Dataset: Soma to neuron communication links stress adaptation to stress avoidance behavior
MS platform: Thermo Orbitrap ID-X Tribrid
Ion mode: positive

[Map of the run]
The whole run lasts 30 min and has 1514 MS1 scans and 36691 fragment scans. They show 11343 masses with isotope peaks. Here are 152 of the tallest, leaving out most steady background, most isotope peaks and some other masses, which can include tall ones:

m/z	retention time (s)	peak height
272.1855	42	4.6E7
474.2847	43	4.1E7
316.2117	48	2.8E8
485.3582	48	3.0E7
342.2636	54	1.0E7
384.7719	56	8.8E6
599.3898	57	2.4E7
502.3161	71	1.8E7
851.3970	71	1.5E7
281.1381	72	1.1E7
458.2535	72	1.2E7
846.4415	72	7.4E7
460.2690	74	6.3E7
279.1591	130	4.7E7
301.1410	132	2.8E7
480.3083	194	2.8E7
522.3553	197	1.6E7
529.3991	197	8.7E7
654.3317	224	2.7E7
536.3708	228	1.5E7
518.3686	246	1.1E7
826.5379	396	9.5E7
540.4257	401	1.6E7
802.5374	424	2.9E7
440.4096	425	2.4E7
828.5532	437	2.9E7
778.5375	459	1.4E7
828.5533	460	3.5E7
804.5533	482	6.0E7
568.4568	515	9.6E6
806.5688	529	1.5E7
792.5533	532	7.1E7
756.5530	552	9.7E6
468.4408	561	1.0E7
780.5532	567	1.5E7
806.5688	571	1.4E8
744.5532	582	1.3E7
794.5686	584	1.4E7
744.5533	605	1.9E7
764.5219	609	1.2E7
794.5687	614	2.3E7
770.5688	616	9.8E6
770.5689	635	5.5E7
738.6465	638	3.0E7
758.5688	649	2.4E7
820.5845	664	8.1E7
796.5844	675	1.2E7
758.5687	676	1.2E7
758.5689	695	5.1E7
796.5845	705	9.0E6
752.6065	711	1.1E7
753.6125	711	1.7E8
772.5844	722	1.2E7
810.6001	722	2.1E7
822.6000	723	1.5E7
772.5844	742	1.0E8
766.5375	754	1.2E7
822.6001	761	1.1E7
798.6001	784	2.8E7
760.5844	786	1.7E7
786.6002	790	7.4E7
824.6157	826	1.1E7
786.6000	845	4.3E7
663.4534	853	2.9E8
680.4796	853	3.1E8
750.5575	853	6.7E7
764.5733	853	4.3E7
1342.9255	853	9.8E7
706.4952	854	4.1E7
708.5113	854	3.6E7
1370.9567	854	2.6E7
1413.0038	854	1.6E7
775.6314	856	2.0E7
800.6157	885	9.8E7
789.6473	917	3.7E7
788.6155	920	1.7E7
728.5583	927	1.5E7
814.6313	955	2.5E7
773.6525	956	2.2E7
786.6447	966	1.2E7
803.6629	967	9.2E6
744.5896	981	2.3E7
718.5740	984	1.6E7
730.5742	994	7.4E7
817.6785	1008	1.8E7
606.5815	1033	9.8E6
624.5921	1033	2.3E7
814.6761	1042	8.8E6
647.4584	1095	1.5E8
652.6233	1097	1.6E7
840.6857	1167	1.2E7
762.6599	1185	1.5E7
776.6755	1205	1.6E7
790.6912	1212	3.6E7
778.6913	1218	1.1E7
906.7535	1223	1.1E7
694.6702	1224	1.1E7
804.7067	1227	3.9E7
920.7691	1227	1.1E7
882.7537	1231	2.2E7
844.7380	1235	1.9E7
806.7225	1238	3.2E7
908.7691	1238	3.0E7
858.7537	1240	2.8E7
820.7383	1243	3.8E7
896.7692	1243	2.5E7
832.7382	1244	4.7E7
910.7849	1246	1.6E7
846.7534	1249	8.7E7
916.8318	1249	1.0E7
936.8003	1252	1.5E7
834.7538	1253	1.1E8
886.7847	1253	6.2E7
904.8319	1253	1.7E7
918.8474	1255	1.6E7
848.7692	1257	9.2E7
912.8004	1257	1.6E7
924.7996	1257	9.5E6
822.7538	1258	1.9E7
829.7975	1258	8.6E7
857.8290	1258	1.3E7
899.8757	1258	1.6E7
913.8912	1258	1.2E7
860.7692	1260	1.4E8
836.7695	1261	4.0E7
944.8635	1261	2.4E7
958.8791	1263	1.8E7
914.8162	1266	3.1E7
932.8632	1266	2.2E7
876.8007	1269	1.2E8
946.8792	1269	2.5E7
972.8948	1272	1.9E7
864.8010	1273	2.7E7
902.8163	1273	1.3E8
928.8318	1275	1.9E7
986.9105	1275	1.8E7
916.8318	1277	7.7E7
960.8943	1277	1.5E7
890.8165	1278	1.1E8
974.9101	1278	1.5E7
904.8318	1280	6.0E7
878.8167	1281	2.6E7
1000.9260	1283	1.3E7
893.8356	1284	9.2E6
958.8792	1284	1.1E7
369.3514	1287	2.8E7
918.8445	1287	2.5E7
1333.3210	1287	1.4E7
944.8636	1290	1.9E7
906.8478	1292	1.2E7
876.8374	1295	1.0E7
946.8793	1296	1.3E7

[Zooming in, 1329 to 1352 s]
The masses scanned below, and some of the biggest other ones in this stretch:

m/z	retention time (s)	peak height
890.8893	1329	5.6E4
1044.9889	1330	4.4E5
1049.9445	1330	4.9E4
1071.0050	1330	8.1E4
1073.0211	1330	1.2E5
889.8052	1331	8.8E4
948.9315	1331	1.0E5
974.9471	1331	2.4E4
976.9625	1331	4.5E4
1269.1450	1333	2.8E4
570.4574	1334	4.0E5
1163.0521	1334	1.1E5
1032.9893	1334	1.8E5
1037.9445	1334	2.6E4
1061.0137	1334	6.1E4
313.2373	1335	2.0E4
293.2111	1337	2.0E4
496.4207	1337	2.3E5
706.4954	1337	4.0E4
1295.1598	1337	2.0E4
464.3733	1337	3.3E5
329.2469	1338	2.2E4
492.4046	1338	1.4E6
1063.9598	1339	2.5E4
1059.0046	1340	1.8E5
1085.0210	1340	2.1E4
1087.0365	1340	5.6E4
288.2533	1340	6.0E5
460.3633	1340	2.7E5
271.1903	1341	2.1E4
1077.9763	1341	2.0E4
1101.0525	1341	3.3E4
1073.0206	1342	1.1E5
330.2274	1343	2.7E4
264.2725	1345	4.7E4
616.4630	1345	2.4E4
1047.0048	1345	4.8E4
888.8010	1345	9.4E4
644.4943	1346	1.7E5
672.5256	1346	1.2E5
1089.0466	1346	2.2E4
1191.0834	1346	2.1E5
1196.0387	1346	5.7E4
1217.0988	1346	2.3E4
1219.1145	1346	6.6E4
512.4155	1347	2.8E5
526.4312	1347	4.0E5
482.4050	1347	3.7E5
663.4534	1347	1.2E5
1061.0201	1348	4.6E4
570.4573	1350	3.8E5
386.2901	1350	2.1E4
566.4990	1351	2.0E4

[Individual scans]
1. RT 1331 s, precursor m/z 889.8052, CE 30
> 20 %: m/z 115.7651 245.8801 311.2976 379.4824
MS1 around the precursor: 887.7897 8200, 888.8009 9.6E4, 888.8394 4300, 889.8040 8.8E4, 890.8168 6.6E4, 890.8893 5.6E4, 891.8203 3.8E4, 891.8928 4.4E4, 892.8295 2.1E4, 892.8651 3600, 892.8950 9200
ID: Composition C56H106NO6+; not identified further. The selected precursor is its M+1 isotope peak.

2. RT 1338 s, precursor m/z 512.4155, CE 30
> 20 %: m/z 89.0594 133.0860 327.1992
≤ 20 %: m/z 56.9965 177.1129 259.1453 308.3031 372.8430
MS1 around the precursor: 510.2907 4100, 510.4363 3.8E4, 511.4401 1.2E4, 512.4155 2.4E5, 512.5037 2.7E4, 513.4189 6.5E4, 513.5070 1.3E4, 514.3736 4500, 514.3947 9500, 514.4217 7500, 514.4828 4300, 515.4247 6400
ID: Ion C26H58NO8+, likely [M+NH4]+ of C26H54O8; structure open. Likely class: Organooxygen compounds.
Assigned peaks: 133.0860 C6H13O3+ | 89.0594 C4H9O2+ | 56.9965 C2HO2+

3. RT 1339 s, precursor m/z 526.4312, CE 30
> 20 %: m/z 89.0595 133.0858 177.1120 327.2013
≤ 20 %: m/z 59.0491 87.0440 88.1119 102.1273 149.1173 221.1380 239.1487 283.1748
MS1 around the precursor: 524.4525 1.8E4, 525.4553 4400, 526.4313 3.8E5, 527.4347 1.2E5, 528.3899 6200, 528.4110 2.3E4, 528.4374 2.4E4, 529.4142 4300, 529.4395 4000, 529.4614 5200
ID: Ion C27H60NO8+, likely [M+NH4]+ of C27H56O8; structure open. Likely class: Organooxygen compounds.
Structure candidates for C27H56O8 [M+NH4]+, most likely first: 0.19 CCCCCCCCCCCCCOCCOCCOCCOCCOCCOCCOCCO | 0.10 CCCCCCCCCCCC(C)OCCOCCOCCOCCOCCOCCOCCO (in silico) | 0.71 something else
Assigned peaks: 327.2013 C14H31O8+ | 283.1748 C12H27O7+ | 239.1487 C10H23O6+

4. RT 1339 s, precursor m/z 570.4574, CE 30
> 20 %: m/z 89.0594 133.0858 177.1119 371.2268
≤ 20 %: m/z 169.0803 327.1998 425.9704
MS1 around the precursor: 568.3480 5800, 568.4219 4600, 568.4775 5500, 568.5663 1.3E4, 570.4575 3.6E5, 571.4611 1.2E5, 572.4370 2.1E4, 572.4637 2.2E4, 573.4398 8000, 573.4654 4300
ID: Ion C29H64NO9+, likely [M+NH4]+ of C29H60O9; structure open. Likely class: Organooxygen compounds.
Structure candidates for C29H60O9 [M+NH4]+, most likely first: 0.26 CCCCCCCCCCCC(C)OCCOCCOCCOCCOCCOCCOCCOCCO | 0.14 CCCCCCCCCCCCCOCCOCCOCCOCCOCCOCCOCCOCCO | 0.04 CCCCCCCCCCC(CC)OCCOCCOCCOCCOCCOCCOCCOCCO (in silico) | 0.03 CCCCCCC(CCCCCC)OCCOCCOCCOCCOCCOCCOCCOCCO (in silico) | 0.53 something else
Assigned peaks: 371.2268 C16H35O9+ | 177.1119 C8H17O4+ | 133.0858 C6H13O3+ | 89.0594 C4H9O2+

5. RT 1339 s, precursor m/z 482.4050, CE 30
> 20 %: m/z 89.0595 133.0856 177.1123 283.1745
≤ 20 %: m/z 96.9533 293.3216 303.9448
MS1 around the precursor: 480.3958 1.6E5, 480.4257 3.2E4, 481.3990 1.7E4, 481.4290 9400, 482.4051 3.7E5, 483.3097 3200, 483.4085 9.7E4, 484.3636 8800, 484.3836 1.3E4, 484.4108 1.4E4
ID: Ion C25H56NO7+, likely [M+NH4]+ of C25H52O7; structure open. Likely class: Organooxygen compounds.
Structure candidates for C25H52O7 [M+NH4]+, most likely first: 0.28 CCCCCCCCCCCCCOCCOCCOCCOCCOCCOCCO | 0.06 CCCCCCCCCCCC(C)OCCOCCOCCOCCOCCOCCO (in silico) | 0.66 something else
Assigned peaks: 283.1745 C12H27O7+

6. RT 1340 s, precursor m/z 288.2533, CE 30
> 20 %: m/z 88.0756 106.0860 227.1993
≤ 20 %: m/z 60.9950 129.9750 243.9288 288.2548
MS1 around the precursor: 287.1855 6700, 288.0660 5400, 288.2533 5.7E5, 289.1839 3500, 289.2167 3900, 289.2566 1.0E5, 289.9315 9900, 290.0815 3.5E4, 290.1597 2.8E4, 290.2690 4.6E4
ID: [M+H]+ of C16H33NO3: Lauryl diethanolamide, CCCCCCCCCCCC(=O)N(CCO)CCO, or an isomer much like it. Likely class: Fatty Acyls.
Structure candidates for C16H33NO3 [M+H]+, most likely first: 0.16 Lauryl diethanolamide, CCCCCCCCCCCC(=O)N(CCO)CCO | 0.84 something else
Assigned peaks: 288.2548 C16H34NO3+ precursor | 227.1993 C14H27O2+ (C2H7NO lost) | 106.0860 C4H12NO2+ | 88.0756 C4H10NO+

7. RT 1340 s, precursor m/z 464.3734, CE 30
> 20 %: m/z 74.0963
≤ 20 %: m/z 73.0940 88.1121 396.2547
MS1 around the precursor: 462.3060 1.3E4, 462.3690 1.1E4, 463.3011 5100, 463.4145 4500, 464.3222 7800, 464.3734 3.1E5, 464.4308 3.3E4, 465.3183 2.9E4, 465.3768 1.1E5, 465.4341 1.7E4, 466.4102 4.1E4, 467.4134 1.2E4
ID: Composition C28H50NO4+; not identified further.
Assigned peaks: 88.1121 C5H14N+ | 74.0963 C4H12N+

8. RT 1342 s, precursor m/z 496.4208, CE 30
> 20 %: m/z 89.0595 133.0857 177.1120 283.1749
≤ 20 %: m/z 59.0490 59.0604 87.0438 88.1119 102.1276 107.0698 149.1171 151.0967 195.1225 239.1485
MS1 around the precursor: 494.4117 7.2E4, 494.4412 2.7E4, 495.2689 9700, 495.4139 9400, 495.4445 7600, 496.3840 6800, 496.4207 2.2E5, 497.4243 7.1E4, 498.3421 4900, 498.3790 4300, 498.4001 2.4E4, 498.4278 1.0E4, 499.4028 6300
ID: Ion C26H58NO7+, likely [M+NH4]+ of C26H54O7; structure open.
Assigned peaks: 283.1749 C12H27O7+ | 239.1485 C10H23O6+ | 195.1225 C8H19O5+ | 107.0698 C4H11O3+ | 59.0490 C3H7O+

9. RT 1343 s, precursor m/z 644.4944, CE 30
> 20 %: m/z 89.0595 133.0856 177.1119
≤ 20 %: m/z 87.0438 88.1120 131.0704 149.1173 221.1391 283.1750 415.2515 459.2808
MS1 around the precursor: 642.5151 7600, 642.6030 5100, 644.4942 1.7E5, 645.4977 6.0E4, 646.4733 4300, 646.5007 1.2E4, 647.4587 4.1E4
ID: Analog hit: Polidocanol | CCCCCCCCCCCCOCCOCCOCCOCCOCCOCCOCCOCCOCCO | [M+NH4]+ | delta +44.0262 | +C2H4O. That gives C32H66O11 ([M+NH4]+). The scaffold is a hypothesis.
Assigned peaks: 283.1750 C12H27O7+ | 177.1119 C8H17O4+ | 133.0856 C6H13O3+ | 131.0704 C6H11O3+ | 89.0595 C4H9O2+ | 87.0438 C4H7O2+

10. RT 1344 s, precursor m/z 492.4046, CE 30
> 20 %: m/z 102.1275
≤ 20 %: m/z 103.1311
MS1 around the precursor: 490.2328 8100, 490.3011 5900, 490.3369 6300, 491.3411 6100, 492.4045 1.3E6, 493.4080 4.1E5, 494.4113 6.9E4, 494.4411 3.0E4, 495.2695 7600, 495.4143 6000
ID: Best ion formula, uncertain: C30H54NO4+.
Assigned peaks: 102.1275 C6H16N+

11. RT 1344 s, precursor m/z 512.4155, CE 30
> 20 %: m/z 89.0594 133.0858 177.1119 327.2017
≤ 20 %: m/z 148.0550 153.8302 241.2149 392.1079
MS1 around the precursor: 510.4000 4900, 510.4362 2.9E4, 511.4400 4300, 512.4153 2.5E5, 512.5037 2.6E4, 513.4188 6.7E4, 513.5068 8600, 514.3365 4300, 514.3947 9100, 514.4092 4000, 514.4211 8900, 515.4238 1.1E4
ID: Ion C26H58NO8+, likely [M+NH4]+ of C26H54O8; structure open. Likely class: Organooxygen compounds.
Assigned peaks: 327.2017 C14H31O8+ | 241.2149 C15H29O2+ | 177.1119 C8H17O4+ | 133.0858 C6H13O3+ | 89.0594 C4H9O2+

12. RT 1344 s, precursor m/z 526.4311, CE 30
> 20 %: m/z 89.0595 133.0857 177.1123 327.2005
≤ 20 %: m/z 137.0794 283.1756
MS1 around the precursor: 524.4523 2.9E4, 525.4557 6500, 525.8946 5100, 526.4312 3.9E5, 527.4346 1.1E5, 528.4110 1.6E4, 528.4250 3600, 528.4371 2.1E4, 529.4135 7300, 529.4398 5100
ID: Ion C27H60NO8+, likely [M+NH4]+ of C27H56O8; structure open.
Structure candidates for C27H56O8 [M+NH4]+, most likely first: 0.19 CCCCCCCCCCCCCOCCOCCOCCOCCOCCOCCOCCO | 0.10 CCCCCCCCCCCC(C)OCCOCCOCCOCCOCCOCCOCCO (in silico) | 0.71 something else
Assigned peaks: 327.2005 C14H31O8+ | 283.1756 C12H27O7+

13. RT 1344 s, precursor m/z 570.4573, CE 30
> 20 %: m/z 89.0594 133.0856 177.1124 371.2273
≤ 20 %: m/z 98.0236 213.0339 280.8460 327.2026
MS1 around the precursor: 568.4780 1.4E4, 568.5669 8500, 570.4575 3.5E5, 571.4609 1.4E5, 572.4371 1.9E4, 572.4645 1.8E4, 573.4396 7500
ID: Ion C29H64NO9+, likely [M+NH4]+ of C29H60O9; structure open. Likely class: Organooxygen compounds.
Structure candidates for C29H60O9 [M+NH4]+, most likely first: 0.26 CCCCCCCCCCCC(C)OCCOCCOCCOCCOCCOCCOCCOCCO | 0.14 CCCCCCCCCCCCCOCCOCCOCCOCCOCCOCCOCCOCCO | 0.04 CCCCCCCCCCC(CC)OCCOCCOCCOCCOCCOCCOCCOCCO (in silico) | 0.03 CCCCCCC(CCCCCC)OCCOCCOCCOCCOCCOCCOCCOCCO (in silico) | 0.53 something else
Assigned peaks: 371.2273 C16H35O9+ | 177.1124 C8H17O4+ | 133.0856 C6H13O3+ | 89.0594 C4H9O2+

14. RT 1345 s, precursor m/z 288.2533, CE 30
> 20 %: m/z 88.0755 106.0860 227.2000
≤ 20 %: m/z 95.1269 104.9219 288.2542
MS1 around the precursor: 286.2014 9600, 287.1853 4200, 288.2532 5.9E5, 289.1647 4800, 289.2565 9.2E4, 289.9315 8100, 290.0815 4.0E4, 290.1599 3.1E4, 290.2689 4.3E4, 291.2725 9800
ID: [M+H]+ of C16H33NO3: Lauryl diethanolamide, CCCCCCCCCCCC(=O)N(CCO)CCO, or an isomer much like it. Likely class: Fatty Acyls.
Structure candidates for C16H33NO3 [M+H]+, most likely first: 0.16 Lauryl diethanolamide, CCCCCCCCCCCC(=O)N(CCO)CCO | 0.84 something else
Assigned peaks: 288.2542 C16H34NO3+ precursor | 227.2000 C14H27O2+ (C2H7NO lost) | 106.0860 C4H12NO2+ | 88.0755 C4H10NO+

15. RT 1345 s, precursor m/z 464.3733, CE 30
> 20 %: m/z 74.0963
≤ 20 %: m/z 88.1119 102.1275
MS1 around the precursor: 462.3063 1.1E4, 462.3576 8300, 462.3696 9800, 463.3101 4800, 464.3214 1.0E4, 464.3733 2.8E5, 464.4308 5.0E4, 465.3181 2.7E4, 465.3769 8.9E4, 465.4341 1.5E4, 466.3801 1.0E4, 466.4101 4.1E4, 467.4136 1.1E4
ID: Best ion formula, uncertain: C28H50NO4+.
Assigned peaks: 88.1119 C5H14N+ | 74.0963 C4H12N+

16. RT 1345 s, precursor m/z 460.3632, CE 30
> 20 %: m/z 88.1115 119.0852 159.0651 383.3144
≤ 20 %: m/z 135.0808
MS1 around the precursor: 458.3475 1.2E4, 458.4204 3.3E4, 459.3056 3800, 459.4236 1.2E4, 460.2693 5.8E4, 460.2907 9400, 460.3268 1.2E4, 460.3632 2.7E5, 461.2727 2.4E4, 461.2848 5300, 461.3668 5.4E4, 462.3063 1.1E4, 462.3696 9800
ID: Composition C25H50NO6+; not identified further. Likely class: Glycerolipids.
Assigned peaks: 383.3144 C23H43O4+ (C2H7NO2 lost) | 159.0651 C7H11O4+ | 135.0808 C9H11O+ | 119.0852 C9H11+

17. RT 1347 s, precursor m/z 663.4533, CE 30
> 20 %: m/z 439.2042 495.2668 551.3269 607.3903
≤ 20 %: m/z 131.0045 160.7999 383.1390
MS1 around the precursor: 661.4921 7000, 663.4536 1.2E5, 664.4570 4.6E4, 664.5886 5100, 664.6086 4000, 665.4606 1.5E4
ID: [M+H]+ of Tris(2,4-di-tert-butylphenyl)phosphate (C42H63O4P); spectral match. CC(C)(C)c1ccc(OP(=O)(Oc2ccc(C(C)(C)C)cc2C(C)(C)C)Oc2ccc(C(C)(C)C)cc2C(C)(C)C)c(C(C)(C)C)c1. (Organic acids and derivatives > Organic phosphoric acids and derivatives).
Assigned peaks: 607.3903 C38H56O4P+ (C4H8 lost) | 551.3269 C34H48O4P+ | 383.1390 C22H24O4P+

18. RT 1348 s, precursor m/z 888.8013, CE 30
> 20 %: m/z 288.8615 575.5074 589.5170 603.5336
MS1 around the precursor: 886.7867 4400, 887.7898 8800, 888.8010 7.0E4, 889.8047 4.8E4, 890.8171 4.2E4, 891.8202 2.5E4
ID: Ion C56H106NO6+, likely [M+NH4]+ of C56H102O6; structure open.
Assigned peaks: 603.5336 C39H71O4+ | 589.5170 C38H69O4+

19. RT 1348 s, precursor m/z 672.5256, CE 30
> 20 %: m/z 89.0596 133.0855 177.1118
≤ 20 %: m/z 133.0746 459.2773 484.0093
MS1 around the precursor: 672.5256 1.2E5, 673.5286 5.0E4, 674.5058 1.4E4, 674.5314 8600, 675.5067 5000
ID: Ion C34H74NO11+, likely [M+NH4]+ of C34H70O11; structure open.
Structure candidates for C34H70O11 [M+NH4]+, most likely first: 0.28 CCCCCCCCCCCCCCOCCOCCOCCOCCOCCOCCOCCOCCOCCOCCO | 0.05 CCCCCCCCCCCCC(C)OCCOCCOCCOCCOCCOCCOCCOCCOCCOCCO (in silico) | 0.67 something else
Assigned peaks: 177.1118 C8H17O4+ | 133.0855 C6H13O3+ | 89.0596 C4H9O2+

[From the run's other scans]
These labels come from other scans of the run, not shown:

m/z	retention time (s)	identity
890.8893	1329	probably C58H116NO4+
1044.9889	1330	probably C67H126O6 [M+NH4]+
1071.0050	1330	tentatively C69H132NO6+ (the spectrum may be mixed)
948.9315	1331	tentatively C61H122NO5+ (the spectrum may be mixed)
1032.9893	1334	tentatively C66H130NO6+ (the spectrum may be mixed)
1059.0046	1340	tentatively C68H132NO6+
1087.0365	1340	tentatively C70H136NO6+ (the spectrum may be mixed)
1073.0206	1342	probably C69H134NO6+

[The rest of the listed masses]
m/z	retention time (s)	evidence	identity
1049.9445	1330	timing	probably [M+Na]+ of the molecule that gives 1044.9889 (C67H126O6)
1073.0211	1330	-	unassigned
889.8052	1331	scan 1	perhaps an isotope peak of C56H106NO6+
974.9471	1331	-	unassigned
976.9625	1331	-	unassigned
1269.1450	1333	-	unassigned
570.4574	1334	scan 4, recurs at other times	probably C29H60O9 [M+NH4]+ (perhaps background, or a peak's tail)
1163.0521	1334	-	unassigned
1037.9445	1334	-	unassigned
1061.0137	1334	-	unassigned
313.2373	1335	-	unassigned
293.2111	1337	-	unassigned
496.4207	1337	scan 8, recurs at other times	probably C26H54O7 [M+NH4]+ (perhaps background, or a peak's tail)
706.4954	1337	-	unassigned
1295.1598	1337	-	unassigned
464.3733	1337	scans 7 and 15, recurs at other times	C28H50NO4+ (perhaps background, or a peak's tail)
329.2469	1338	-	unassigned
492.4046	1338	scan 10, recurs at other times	tentatively C30H54NO4+ (perhaps background, or a peak's tail)
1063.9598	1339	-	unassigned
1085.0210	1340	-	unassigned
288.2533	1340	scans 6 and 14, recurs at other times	Lauryl diethanolamide or an isomer, C16H33NO3 [M+H]+, usually a lab contaminant (perhaps background, or a peak's tail)
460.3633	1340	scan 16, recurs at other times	C25H50NO6+ (perhaps background, or a peak's tail)
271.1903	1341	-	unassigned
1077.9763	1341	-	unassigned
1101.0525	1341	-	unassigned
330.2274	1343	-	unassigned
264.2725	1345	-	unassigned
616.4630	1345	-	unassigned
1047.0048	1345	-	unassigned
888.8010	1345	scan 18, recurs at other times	probably C56H102O6 [M+NH4]+ (perhaps background, or a peak's tail)
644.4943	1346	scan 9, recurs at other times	probably C32H66O11 [M+NH4]+ (perhaps background, or a peak's tail)
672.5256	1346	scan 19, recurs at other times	probably C34H70O11 [M+NH4]+ (perhaps background, or a peak's tail)
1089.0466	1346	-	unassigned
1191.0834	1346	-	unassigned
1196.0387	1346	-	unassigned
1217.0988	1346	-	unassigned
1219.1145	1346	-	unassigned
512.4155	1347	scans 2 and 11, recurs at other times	probably C26H54O8 [M+NH4]+ (perhaps background, or a peak's tail)
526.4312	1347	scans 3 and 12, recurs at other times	probably C27H56O8 [M+NH4]+ (perhaps background, or a peak's tail)
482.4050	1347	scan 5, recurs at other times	probably C25H52O7 [M+NH4]+ (perhaps background, or a peak's tail)
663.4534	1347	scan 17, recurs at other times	putatively Tris(2,4-di-tert-butylphenyl)phosphate, C42H63O4P [M+H]+, usually a lab contaminant (perhaps background, or a peak's tail)
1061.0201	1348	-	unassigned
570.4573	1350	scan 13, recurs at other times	probably C29H60O9 [M+NH4]+ (perhaps background, or a peak's tail)
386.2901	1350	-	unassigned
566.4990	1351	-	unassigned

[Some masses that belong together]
- At 1330 s, 2 masses probably come from one molecule, C67H126O6: 1044.9889 [M+NH4]+ and 1049.9445 [M+Na]+.